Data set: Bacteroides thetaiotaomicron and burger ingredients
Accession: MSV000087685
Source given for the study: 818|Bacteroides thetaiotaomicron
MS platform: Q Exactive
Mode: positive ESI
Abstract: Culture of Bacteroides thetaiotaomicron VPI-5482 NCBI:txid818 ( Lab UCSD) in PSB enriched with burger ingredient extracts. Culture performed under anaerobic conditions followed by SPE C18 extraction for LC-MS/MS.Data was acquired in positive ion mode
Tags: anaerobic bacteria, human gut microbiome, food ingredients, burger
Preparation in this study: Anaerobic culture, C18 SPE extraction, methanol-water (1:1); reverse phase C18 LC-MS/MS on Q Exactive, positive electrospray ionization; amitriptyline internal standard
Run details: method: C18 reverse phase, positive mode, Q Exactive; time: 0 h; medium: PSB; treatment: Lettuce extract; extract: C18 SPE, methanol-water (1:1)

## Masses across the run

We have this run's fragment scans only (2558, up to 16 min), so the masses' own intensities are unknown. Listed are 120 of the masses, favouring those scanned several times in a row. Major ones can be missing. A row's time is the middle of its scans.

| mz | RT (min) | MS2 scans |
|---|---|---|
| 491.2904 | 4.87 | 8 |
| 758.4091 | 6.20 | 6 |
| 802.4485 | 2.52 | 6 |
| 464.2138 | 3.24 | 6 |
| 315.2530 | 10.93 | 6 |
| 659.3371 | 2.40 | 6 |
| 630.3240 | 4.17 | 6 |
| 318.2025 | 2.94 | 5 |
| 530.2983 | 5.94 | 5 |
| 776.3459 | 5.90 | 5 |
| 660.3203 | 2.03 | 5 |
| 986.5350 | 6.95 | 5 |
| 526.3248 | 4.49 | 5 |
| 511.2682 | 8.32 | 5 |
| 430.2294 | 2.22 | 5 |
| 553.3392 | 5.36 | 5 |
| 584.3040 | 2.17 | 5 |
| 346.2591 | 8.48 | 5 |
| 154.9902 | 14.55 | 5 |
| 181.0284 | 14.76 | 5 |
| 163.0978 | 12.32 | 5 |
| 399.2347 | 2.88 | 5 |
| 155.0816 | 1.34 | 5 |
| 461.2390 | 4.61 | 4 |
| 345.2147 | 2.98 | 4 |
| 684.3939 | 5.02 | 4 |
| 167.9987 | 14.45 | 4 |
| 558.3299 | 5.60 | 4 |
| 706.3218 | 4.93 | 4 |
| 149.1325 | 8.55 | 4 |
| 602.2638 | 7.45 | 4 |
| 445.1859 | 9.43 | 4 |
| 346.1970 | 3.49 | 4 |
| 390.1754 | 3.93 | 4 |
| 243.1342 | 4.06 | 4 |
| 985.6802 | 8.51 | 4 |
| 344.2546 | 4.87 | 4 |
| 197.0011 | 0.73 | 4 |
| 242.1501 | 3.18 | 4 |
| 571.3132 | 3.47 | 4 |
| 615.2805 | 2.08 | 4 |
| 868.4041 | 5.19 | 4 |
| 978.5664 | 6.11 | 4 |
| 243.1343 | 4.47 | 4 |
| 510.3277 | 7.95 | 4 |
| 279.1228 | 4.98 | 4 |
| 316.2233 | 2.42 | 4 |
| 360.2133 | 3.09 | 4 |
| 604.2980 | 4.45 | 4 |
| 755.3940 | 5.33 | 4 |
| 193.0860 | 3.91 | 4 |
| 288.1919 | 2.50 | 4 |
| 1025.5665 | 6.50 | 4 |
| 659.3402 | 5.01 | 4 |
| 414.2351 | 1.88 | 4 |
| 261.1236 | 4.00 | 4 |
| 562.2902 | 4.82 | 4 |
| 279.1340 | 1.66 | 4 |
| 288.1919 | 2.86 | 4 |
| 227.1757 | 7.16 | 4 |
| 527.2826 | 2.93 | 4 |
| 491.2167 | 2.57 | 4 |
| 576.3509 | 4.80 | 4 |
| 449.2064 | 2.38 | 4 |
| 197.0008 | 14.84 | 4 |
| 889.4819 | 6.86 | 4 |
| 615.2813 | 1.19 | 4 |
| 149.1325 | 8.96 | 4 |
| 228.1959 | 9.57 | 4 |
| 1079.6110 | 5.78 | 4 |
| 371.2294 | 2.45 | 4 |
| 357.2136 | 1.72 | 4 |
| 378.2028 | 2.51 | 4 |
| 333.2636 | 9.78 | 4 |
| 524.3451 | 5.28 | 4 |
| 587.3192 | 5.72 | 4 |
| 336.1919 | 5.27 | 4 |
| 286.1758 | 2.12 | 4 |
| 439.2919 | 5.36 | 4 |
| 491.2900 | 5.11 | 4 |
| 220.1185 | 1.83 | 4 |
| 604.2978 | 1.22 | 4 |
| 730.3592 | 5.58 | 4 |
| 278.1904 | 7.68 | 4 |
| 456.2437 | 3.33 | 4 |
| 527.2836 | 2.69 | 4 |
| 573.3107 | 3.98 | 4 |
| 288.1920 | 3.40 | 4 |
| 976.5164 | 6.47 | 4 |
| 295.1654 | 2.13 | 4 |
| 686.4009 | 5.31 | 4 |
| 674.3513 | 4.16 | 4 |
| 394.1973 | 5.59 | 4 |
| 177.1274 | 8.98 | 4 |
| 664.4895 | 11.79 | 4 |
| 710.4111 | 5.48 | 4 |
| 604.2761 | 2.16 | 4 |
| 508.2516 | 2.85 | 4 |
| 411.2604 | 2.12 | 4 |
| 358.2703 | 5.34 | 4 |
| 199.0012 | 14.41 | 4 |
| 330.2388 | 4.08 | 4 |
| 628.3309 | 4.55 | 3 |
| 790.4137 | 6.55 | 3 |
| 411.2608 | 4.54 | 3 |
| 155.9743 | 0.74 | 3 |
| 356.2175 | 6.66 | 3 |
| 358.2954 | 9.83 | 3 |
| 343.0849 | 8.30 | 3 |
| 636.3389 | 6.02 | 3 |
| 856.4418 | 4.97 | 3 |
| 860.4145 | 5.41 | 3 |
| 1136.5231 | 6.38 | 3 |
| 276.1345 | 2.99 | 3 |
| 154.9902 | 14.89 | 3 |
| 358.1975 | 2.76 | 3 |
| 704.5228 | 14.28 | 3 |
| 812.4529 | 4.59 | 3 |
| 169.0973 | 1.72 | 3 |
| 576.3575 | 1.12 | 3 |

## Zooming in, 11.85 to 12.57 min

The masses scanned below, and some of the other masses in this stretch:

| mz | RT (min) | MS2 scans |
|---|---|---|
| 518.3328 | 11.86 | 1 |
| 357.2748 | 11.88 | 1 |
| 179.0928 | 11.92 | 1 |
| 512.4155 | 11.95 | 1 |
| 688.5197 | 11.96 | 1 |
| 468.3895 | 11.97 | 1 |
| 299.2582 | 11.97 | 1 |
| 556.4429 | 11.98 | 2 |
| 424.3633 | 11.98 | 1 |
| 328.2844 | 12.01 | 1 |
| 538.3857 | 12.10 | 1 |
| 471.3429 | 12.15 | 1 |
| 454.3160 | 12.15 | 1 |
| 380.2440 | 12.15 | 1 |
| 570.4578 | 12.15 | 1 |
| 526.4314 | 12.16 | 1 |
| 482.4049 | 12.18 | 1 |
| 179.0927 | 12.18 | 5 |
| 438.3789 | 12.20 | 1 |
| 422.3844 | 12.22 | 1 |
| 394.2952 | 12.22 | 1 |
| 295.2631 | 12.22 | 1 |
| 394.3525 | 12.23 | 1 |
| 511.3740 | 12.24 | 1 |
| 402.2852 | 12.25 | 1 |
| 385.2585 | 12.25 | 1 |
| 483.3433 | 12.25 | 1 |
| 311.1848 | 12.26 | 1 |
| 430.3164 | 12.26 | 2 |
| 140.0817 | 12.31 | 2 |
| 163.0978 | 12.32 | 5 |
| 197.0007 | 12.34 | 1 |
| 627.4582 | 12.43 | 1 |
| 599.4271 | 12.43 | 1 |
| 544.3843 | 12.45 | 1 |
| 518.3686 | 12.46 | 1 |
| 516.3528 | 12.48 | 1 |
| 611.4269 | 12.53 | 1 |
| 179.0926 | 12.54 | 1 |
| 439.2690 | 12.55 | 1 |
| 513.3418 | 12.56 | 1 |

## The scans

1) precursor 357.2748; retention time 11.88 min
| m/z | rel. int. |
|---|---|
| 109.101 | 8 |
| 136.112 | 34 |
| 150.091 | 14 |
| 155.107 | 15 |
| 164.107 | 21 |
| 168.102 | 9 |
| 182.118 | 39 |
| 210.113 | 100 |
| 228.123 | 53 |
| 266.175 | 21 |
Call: Likely formula C19H33NO4 ([M+NH4]+, ion C19H37N2O4+). Confidence 0.98.
Annotated peaks: m/z 109.101 C8H13+; m/z 136.112 C9H14N+; m/z 150.091 C9H12NO+; m/z 155.107 C9H15O2+; m/z 164.107 C10H14NO+; m/z 168.102 C9H14NO2+; m/z 182.118 C10H16NO2+; m/z 228.123 C11H18NO4+

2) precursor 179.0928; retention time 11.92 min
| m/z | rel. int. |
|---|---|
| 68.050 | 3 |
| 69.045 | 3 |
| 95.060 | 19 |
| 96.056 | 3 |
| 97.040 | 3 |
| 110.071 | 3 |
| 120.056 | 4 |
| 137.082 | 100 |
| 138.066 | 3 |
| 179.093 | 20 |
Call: Composition C8H11N4O+; not identified further. Confidence 1.00.
Annotated peaks: m/z 95.060 C5H7N2+ (C3H4N2O lost); m/z 137.082 C6H9N4+ (C2H2O lost); m/z 179.093 C8H11N4O+ (precursor)

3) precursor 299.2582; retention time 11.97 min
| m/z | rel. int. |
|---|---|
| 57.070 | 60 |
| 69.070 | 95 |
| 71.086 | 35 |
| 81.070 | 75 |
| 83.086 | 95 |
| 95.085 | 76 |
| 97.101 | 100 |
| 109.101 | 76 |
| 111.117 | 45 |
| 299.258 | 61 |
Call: Composition C18H35O3+; not identified further. Confidence 1.00.
Annotated peaks: m/z 57.070 C4H9+; m/z 69.070 C5H9+; m/z 71.086 C5H11+; m/z 81.070 C6H9+; m/z 83.086 C6H11+; m/z 95.085 C7H11+; m/z 97.101 C7H13+; m/z 109.101 C8H13+; m/z 111.117 C8H15+; m/z 299.258 C18H35O3+ (precursor)

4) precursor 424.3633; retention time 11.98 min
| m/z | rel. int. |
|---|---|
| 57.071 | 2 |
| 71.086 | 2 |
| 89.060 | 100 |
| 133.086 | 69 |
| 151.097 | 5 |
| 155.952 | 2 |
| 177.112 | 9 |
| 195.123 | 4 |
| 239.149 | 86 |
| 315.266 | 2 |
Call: [M+NH4]+ of C22H46O6; probably Laureth-5, CCCCCCCCCCCCOCCOCCOCCOCCOCCO or a near isomer. Confidence 0.77. Likely class: Organooxygen compounds.
Annotated peaks: m/z 151.097 C6H15O4+; m/z 239.149 C10H23O6+
Possible structures for C22H46O6 [M+NH4]+ (probability): 0.49 Laureth-5, CCCCCCCCCCCCOCCOCCOCCOCCOCCO; 0.17 CCCCCCCCCCC(C)OCCOCCOCCOCCOCCO; 0.09 CCCCCCCCCC(CC)OCCOCCOCCOCCOCCO; 0.04 CCCCCCCC(CCCC)OCCOCCOCCOCCOCCO; 0.21 something else

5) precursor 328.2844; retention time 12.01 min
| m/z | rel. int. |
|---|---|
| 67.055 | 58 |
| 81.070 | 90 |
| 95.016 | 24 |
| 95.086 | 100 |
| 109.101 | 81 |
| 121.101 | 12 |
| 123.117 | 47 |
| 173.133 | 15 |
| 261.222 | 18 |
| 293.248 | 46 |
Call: Likely formula C19H34O3 ([M+NH4]+, ion C19H38NO3+). Confidence 0.84.
Annotated peaks: m/z 67.055 C5H7+; m/z 81.070 C6H9+; m/z 95.086 C7H11+; m/z 109.101 C8H13+; m/z 121.101 C9H13+; m/z 123.117 C9H15+; m/z 173.133 C13H17+; m/z 261.222 C18H29O+; m/z 293.248 C19H33O2+ (H2O + NH3 lost)

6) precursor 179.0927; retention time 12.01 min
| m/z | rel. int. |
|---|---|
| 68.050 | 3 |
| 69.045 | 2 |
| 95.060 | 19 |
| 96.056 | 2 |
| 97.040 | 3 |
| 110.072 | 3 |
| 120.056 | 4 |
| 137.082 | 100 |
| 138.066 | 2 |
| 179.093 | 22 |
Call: Composition C8H11N4O+; not identified further. Confidence 1.00.
Annotated peaks: m/z 95.060 C5H7N2+ (C3H4N2O lost); m/z 137.082 C6H9N4+ (C2H2O lost); m/z 179.093 C8H11N4O+ (precursor)

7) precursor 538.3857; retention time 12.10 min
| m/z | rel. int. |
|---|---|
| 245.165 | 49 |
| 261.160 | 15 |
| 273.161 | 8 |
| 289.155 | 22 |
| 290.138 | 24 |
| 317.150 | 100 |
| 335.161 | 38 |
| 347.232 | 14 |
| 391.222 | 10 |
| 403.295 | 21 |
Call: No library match. Candidate ion formulas, none certain: C29H52N3O6+ 0.12.

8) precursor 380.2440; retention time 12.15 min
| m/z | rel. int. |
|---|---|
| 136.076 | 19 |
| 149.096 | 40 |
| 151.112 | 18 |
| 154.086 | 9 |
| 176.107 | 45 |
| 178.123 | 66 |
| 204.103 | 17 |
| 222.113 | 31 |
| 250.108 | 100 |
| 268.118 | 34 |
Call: Likely formula C21H33NO5 ([M+H]+, ion C21H34NO5+). Confidence 0.87.
Annotated peaks: m/z 136.076 C8H10NO+; m/z 149.096 C10H13O+; m/z 151.112 C10H15O+; m/z 154.086 C8H12NO2+; m/z 176.107 C11H14NO+; m/z 178.123 C11H16NO+; m/z 204.103 C12H14NO2+; m/z 222.113 C12H16NO3+; m/z 250.108 C13H16NO4+; m/z 268.118 C13H18NO5+

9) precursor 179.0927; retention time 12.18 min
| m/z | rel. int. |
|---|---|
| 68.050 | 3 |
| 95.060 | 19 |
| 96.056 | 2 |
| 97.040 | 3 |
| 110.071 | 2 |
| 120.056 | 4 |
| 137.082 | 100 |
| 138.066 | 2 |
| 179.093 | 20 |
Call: Composition C8H11N4O+; not identified further. Confidence 1.00.
Annotated peaks: m/z 95.060 C5H7N2+ (C3H4N2O lost); m/z 120.056 C6H6N3+ (C2H5NO lost); m/z 137.082 C6H9N4+ (C2H2O lost); m/z 179.093 C8H11N4O+ (precursor)

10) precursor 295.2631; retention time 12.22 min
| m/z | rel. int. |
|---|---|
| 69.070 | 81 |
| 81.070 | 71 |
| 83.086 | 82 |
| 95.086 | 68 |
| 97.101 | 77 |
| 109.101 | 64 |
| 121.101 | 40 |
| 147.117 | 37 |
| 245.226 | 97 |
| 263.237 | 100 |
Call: A weak lead: FA 18:1;O methyl ester, C19H36O3, [M+H-H2O]+. Confidence 0.66.
Annotated peaks: m/z 69.070 C5H9+; m/z 81.070 C6H9+; m/z 83.086 C6H11+; m/z 95.086 C7H11+; m/z 97.101 C7H13+; m/z 109.101 C8H13+; m/z 121.101 C9H13+; m/z 147.117 C11H15+; m/z 245.226 C18H29+; m/z 263.237 C18H31O+ (CH4O lost)

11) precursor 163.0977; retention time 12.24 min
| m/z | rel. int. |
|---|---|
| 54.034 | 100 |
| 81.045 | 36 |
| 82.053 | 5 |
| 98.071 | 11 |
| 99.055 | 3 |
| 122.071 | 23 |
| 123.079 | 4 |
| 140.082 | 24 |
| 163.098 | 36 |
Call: Composition C8H11N4+; not identified further. Confidence 1.00.
Annotated peaks: m/z 54.034 C3H4N+; m/z 81.045 C4H5N2+ (C4H6N2 lost); m/z 98.071 C4H8N3+ (C4H3N lost); m/z 122.071 C6H8N3+ (C2H3N lost); m/z 163.098 C8H11N4+ (precursor)

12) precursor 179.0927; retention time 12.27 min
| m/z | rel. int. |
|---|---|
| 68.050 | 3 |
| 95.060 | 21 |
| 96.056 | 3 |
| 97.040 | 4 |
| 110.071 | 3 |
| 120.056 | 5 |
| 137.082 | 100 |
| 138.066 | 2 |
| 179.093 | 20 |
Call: Composition C8H11N4O+; not identified further. Confidence 1.00.
Annotated peaks: m/z 95.060 C5H7N2+ (C3H4N2O lost); m/z 97.040 C4H5N2O+ (C4H6N2 lost); m/z 120.056 C6H6N3+ (C2H5NO lost); m/z 137.082 C6H9N4+ (C2H2O lost); m/z 179.093 C8H11N4O+ (precursor)

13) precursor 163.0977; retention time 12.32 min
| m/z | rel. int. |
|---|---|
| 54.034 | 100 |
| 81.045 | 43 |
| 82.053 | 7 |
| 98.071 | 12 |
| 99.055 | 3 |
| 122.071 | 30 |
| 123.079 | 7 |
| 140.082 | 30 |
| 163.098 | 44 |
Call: Composition C8H11N4+; not identified further. Confidence 1.00.
Annotated peaks: m/z 54.034 C3H4N+; m/z 81.045 C4H5N2+ (C4H6N2 lost); m/z 98.071 C4H8N3+ (C4H3N lost); m/z 122.071 C6H8N3+ (C2H3N lost); m/z 163.098 C8H11N4+ (precursor)

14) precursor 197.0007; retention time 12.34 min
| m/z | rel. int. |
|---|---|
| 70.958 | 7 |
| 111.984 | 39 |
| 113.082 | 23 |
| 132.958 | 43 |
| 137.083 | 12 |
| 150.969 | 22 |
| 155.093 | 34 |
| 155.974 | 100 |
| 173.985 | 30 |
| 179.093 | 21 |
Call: Likely inorganic or metal-containing ion. Confidence 0.80.

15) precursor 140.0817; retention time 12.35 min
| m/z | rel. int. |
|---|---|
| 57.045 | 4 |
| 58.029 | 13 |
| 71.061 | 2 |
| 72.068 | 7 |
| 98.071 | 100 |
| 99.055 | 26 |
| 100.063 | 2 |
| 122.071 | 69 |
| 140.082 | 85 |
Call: Composition C6H10N3O+; not identified further. Confidence 1.00. Likely class: Organonitrogen compounds.
Annotated peaks: m/z 57.045 C2H5N2+ (C4H5NO lost); m/z 58.029 C2H4NO+ (C4H6N2 lost); m/z 98.071 C4H8N3+ (C2H2O lost); m/z 99.055 C4H7N2O+ (C2H3N lost); m/z 122.071 C6H8N3+ (H2O lost); m/z 140.082 C6H10N3O+ (precursor)

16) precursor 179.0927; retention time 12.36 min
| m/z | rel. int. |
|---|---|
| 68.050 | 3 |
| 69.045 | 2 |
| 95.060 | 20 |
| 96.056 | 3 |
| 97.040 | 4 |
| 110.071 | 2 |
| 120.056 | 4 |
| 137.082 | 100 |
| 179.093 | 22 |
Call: Composition C8H11N4O+; not identified further. Confidence 1.00.
Annotated peaks: m/z 95.060 C5H7N2+ (C3H4N2O lost); m/z 97.040 C4H5N2O+ (C4H6N2 lost); m/z 120.056 C6H6N3+ (C2H5NO lost); m/z 137.082 C6H9N4+ (C2H2O lost); m/z 179.093 C8H11N4O+ (precursor)

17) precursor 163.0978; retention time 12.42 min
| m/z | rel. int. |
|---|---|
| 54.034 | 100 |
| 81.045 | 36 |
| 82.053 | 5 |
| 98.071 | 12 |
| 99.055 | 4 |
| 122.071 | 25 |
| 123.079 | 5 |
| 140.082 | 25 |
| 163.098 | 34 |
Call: Composition C8H11N4+; not identified further. Confidence 1.00.
Annotated peaks: m/z 54.034 C3H4N+; m/z 81.045 C4H5N2+ (C4H6N2 lost); m/z 98.071 C4H8N3+ (C4H3N lost); m/z 122.071 C6H8N3+ (C2H3N lost); m/z 163.098 C8H11N4+ (precursor)

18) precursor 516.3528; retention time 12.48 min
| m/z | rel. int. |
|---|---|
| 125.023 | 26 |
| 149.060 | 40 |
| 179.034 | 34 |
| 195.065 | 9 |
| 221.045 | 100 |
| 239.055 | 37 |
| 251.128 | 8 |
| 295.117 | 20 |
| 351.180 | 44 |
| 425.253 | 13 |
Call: Likely formula C27H46O8 ([M+NH4]+, ion C27H50NO8+). Confidence 0.83.
Annotated peaks: m/z 125.023 C6H5O3+; m/z 149.060 C9H9O2+; m/z 179.034 C9H7O4+; m/z 195.065 C10H11O4+; m/z 221.045 C11H9O5+; m/z 239.055 C11H11O6+; m/z 251.128 C14H19O4+

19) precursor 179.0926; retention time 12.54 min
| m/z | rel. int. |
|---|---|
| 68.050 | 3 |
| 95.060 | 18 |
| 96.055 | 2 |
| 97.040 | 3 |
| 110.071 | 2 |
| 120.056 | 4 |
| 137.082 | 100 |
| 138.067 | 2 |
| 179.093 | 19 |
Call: Composition C8H11N4O+; not identified further. Confidence 1.00.
Annotated peaks: m/z 95.060 C5H7N2+ (C3H4N2O lost); m/z 137.082 C6H9N4+ (C2H2O lost); m/z 179.093 C8H11N4O+ (precursor)

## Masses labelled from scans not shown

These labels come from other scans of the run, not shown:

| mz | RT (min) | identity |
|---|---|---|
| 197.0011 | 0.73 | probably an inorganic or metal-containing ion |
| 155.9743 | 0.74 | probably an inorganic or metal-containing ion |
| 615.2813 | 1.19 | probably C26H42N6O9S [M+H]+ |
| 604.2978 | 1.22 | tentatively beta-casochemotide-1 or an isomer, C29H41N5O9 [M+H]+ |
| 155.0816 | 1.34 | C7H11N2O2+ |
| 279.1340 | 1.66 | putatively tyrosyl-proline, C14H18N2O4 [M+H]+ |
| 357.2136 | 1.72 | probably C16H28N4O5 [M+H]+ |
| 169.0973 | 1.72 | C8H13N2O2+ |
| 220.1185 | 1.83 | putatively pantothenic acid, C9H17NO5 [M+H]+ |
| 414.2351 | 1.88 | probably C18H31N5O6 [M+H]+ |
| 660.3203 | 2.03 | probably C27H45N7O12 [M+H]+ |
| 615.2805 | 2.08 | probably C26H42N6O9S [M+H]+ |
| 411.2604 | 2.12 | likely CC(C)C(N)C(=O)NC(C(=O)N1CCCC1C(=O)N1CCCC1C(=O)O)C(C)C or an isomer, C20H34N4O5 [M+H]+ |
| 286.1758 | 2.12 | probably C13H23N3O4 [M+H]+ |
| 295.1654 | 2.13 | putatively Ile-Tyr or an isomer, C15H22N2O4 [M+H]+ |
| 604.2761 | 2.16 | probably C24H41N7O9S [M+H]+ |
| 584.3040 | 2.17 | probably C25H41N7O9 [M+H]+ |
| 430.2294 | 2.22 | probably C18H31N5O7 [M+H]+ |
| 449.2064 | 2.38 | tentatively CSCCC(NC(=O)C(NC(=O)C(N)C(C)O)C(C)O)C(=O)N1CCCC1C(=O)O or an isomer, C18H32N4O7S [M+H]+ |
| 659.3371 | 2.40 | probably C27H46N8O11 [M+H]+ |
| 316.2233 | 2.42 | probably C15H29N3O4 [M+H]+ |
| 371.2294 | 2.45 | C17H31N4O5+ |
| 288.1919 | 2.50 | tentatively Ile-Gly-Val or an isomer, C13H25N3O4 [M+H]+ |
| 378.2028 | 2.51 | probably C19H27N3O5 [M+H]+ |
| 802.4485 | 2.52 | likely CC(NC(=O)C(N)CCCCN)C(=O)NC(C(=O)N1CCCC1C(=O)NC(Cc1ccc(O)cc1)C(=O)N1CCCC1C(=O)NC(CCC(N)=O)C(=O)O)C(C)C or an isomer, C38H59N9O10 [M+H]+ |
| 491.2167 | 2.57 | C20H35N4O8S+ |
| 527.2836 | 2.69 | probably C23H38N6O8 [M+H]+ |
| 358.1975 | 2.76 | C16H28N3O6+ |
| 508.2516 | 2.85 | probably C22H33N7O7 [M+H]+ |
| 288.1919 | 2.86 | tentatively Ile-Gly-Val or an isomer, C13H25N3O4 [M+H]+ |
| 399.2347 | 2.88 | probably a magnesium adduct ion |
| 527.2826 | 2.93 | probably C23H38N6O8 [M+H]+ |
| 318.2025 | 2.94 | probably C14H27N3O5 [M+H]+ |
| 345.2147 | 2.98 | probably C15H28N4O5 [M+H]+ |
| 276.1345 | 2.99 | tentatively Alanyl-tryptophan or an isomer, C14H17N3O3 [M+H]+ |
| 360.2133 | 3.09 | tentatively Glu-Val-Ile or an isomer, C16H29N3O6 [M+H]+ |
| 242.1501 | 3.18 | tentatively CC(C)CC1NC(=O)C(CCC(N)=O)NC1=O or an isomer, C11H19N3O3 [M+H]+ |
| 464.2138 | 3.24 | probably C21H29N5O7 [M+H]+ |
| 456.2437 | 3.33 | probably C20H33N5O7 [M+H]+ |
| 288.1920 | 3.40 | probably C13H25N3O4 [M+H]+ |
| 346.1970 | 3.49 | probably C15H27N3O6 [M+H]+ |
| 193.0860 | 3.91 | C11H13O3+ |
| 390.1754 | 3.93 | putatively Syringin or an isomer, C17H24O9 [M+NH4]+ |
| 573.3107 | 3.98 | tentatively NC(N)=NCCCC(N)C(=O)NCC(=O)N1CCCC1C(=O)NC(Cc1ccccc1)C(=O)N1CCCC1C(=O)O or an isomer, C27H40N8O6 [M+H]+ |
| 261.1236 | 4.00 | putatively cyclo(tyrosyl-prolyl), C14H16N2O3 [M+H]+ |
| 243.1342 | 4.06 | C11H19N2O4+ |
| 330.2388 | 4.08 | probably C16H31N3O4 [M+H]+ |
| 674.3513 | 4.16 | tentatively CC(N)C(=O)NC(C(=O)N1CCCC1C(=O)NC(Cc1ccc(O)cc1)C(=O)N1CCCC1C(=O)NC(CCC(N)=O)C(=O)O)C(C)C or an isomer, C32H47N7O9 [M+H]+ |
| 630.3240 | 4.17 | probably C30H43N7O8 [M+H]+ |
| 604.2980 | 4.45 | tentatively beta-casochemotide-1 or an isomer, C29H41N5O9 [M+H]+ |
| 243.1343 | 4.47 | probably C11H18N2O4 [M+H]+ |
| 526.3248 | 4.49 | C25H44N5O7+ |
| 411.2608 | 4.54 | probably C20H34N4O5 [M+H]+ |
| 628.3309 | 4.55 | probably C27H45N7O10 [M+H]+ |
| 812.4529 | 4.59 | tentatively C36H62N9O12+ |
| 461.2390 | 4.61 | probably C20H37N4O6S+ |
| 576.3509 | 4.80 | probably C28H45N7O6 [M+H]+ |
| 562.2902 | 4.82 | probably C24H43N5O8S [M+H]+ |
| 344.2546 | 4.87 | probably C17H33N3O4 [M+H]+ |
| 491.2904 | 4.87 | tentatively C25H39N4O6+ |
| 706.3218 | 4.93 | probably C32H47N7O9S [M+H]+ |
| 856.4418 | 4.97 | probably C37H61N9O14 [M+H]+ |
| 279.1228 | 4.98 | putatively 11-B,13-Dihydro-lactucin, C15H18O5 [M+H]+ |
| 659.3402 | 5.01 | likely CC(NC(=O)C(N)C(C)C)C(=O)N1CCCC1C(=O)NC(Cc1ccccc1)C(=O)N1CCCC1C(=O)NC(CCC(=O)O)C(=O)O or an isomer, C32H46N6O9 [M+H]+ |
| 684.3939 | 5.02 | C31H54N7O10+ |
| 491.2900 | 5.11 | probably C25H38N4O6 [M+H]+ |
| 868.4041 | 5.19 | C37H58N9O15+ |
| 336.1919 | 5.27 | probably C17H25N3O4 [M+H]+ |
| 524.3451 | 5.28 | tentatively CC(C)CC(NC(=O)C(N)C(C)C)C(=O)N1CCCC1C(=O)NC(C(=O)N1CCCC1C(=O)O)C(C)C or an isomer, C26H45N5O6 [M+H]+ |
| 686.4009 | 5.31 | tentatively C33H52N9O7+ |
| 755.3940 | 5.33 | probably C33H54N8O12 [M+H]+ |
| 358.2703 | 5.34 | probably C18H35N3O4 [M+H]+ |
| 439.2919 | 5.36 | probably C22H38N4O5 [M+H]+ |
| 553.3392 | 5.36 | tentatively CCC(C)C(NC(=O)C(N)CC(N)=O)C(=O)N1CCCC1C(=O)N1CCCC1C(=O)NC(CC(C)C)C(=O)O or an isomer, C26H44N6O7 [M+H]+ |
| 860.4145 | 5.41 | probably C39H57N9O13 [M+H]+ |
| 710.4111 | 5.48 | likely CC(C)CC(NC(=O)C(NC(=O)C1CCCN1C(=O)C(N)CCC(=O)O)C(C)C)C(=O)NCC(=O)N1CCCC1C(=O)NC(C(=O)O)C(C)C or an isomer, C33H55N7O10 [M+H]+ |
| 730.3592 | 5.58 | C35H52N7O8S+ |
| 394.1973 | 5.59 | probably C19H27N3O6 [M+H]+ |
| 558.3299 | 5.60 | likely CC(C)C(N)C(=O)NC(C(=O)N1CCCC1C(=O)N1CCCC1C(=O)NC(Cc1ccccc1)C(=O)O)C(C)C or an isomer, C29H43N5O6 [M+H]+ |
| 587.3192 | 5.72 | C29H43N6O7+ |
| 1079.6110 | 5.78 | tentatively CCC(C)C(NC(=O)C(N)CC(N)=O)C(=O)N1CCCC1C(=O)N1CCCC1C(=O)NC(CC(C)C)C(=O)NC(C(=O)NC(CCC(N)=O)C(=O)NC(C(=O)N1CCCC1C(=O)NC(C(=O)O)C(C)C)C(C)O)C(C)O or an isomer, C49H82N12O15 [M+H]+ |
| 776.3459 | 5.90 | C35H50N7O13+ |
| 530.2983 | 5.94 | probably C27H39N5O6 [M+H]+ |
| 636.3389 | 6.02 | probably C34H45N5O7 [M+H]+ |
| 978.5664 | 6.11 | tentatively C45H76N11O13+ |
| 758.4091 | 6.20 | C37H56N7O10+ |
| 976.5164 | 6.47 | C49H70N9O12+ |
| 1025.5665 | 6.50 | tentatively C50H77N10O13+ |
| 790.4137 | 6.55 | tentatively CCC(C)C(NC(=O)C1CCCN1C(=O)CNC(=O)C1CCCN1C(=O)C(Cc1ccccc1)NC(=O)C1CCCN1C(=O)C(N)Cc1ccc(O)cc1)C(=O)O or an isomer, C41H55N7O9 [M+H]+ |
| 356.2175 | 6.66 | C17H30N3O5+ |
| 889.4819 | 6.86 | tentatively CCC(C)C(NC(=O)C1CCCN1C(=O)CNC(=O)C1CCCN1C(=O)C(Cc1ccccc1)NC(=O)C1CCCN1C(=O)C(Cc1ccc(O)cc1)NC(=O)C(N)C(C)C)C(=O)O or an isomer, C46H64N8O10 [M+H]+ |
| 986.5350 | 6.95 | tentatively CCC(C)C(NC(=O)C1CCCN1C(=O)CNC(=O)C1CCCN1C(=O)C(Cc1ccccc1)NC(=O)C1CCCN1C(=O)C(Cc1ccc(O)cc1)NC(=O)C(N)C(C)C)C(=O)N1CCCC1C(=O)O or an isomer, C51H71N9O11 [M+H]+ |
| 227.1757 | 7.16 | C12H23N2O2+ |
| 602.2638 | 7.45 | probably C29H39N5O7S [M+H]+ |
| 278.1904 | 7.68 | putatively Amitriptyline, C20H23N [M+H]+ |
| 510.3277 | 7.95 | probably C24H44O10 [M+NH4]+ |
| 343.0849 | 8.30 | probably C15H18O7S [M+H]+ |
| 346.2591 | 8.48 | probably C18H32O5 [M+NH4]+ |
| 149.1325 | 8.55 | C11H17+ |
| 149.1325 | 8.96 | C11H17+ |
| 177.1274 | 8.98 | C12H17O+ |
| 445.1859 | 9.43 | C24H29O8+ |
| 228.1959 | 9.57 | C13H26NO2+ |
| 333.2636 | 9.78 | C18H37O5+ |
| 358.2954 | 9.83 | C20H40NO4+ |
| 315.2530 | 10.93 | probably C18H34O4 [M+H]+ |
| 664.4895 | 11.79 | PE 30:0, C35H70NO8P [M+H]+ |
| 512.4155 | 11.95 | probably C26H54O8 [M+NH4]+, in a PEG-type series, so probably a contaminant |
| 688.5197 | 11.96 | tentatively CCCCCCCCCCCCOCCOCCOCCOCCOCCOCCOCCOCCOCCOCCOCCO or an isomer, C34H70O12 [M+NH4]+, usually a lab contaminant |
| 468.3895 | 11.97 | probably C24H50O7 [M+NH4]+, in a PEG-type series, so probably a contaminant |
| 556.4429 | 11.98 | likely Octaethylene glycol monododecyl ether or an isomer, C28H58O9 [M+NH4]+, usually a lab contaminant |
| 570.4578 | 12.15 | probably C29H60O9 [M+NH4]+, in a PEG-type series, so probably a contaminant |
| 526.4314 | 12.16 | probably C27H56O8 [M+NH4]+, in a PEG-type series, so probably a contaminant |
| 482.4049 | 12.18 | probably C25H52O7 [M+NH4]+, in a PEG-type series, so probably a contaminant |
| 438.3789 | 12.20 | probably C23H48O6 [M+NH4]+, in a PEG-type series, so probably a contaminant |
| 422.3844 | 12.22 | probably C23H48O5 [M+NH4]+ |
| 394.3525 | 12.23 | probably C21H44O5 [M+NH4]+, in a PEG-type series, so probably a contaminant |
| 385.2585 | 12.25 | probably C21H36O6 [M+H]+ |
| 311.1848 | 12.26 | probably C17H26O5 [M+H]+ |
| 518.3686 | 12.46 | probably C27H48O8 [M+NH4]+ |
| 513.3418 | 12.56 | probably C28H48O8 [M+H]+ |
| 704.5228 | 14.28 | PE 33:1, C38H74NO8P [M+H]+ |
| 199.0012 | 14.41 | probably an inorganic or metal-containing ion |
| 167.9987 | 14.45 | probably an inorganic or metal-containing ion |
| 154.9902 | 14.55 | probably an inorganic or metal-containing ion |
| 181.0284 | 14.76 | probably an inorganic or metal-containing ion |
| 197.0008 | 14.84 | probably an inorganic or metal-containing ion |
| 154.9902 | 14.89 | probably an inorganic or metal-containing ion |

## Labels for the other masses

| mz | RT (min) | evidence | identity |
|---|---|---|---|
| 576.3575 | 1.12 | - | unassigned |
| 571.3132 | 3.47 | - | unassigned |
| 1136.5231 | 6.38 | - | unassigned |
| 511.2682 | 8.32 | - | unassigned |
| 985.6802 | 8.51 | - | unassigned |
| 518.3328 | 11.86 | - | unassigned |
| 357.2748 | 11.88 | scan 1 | probably C19H33NO4 [M+NH4]+ |
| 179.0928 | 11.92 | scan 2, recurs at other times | C8H11N4O+ (perhaps background, or a peak's tail) |
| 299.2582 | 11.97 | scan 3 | C18H35O3+ |
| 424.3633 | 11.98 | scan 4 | likely Laureth-5 or an isomer, C22H46O6 [M+NH4]+, usually a lab contaminant |
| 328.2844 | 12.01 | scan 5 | probably C19H34O3 [M+NH4]+ |
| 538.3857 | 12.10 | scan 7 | unassigned |
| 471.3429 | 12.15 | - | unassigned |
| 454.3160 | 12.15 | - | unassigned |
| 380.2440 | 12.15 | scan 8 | probably C21H33NO5 [M+H]+ |
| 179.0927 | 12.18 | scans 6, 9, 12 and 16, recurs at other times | C8H11N4O+ (perhaps background, or a peak's tail) |
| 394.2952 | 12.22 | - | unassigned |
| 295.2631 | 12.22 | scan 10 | tentatively FA 18:1;O methyl ester, C19H36O3 [M+H-H2O]+ |
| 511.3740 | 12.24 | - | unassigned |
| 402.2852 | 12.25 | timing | probably [M+NH4]+ of the molecule that gives 385.2585 (C21H36O6) |
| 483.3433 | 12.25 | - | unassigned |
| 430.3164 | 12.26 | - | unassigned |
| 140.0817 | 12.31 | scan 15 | C6H10N3O+ |
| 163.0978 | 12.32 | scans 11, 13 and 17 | C8H11N4+ |
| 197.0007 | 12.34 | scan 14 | probably an inorganic or metal-containing ion |
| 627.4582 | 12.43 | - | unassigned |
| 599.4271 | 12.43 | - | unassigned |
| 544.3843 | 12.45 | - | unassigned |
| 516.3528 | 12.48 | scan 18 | probably C27H46O8 [M+NH4]+ |
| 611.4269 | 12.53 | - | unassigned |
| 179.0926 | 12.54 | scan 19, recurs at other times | C8H11N4O+ (perhaps background, or a peak's tail) |
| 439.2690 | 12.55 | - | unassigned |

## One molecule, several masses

- At 12.25 min, 2 masses probably come from one molecule, C21H36O6: 385.2585 [M+H]+ and 402.2852 [M+NH4]+.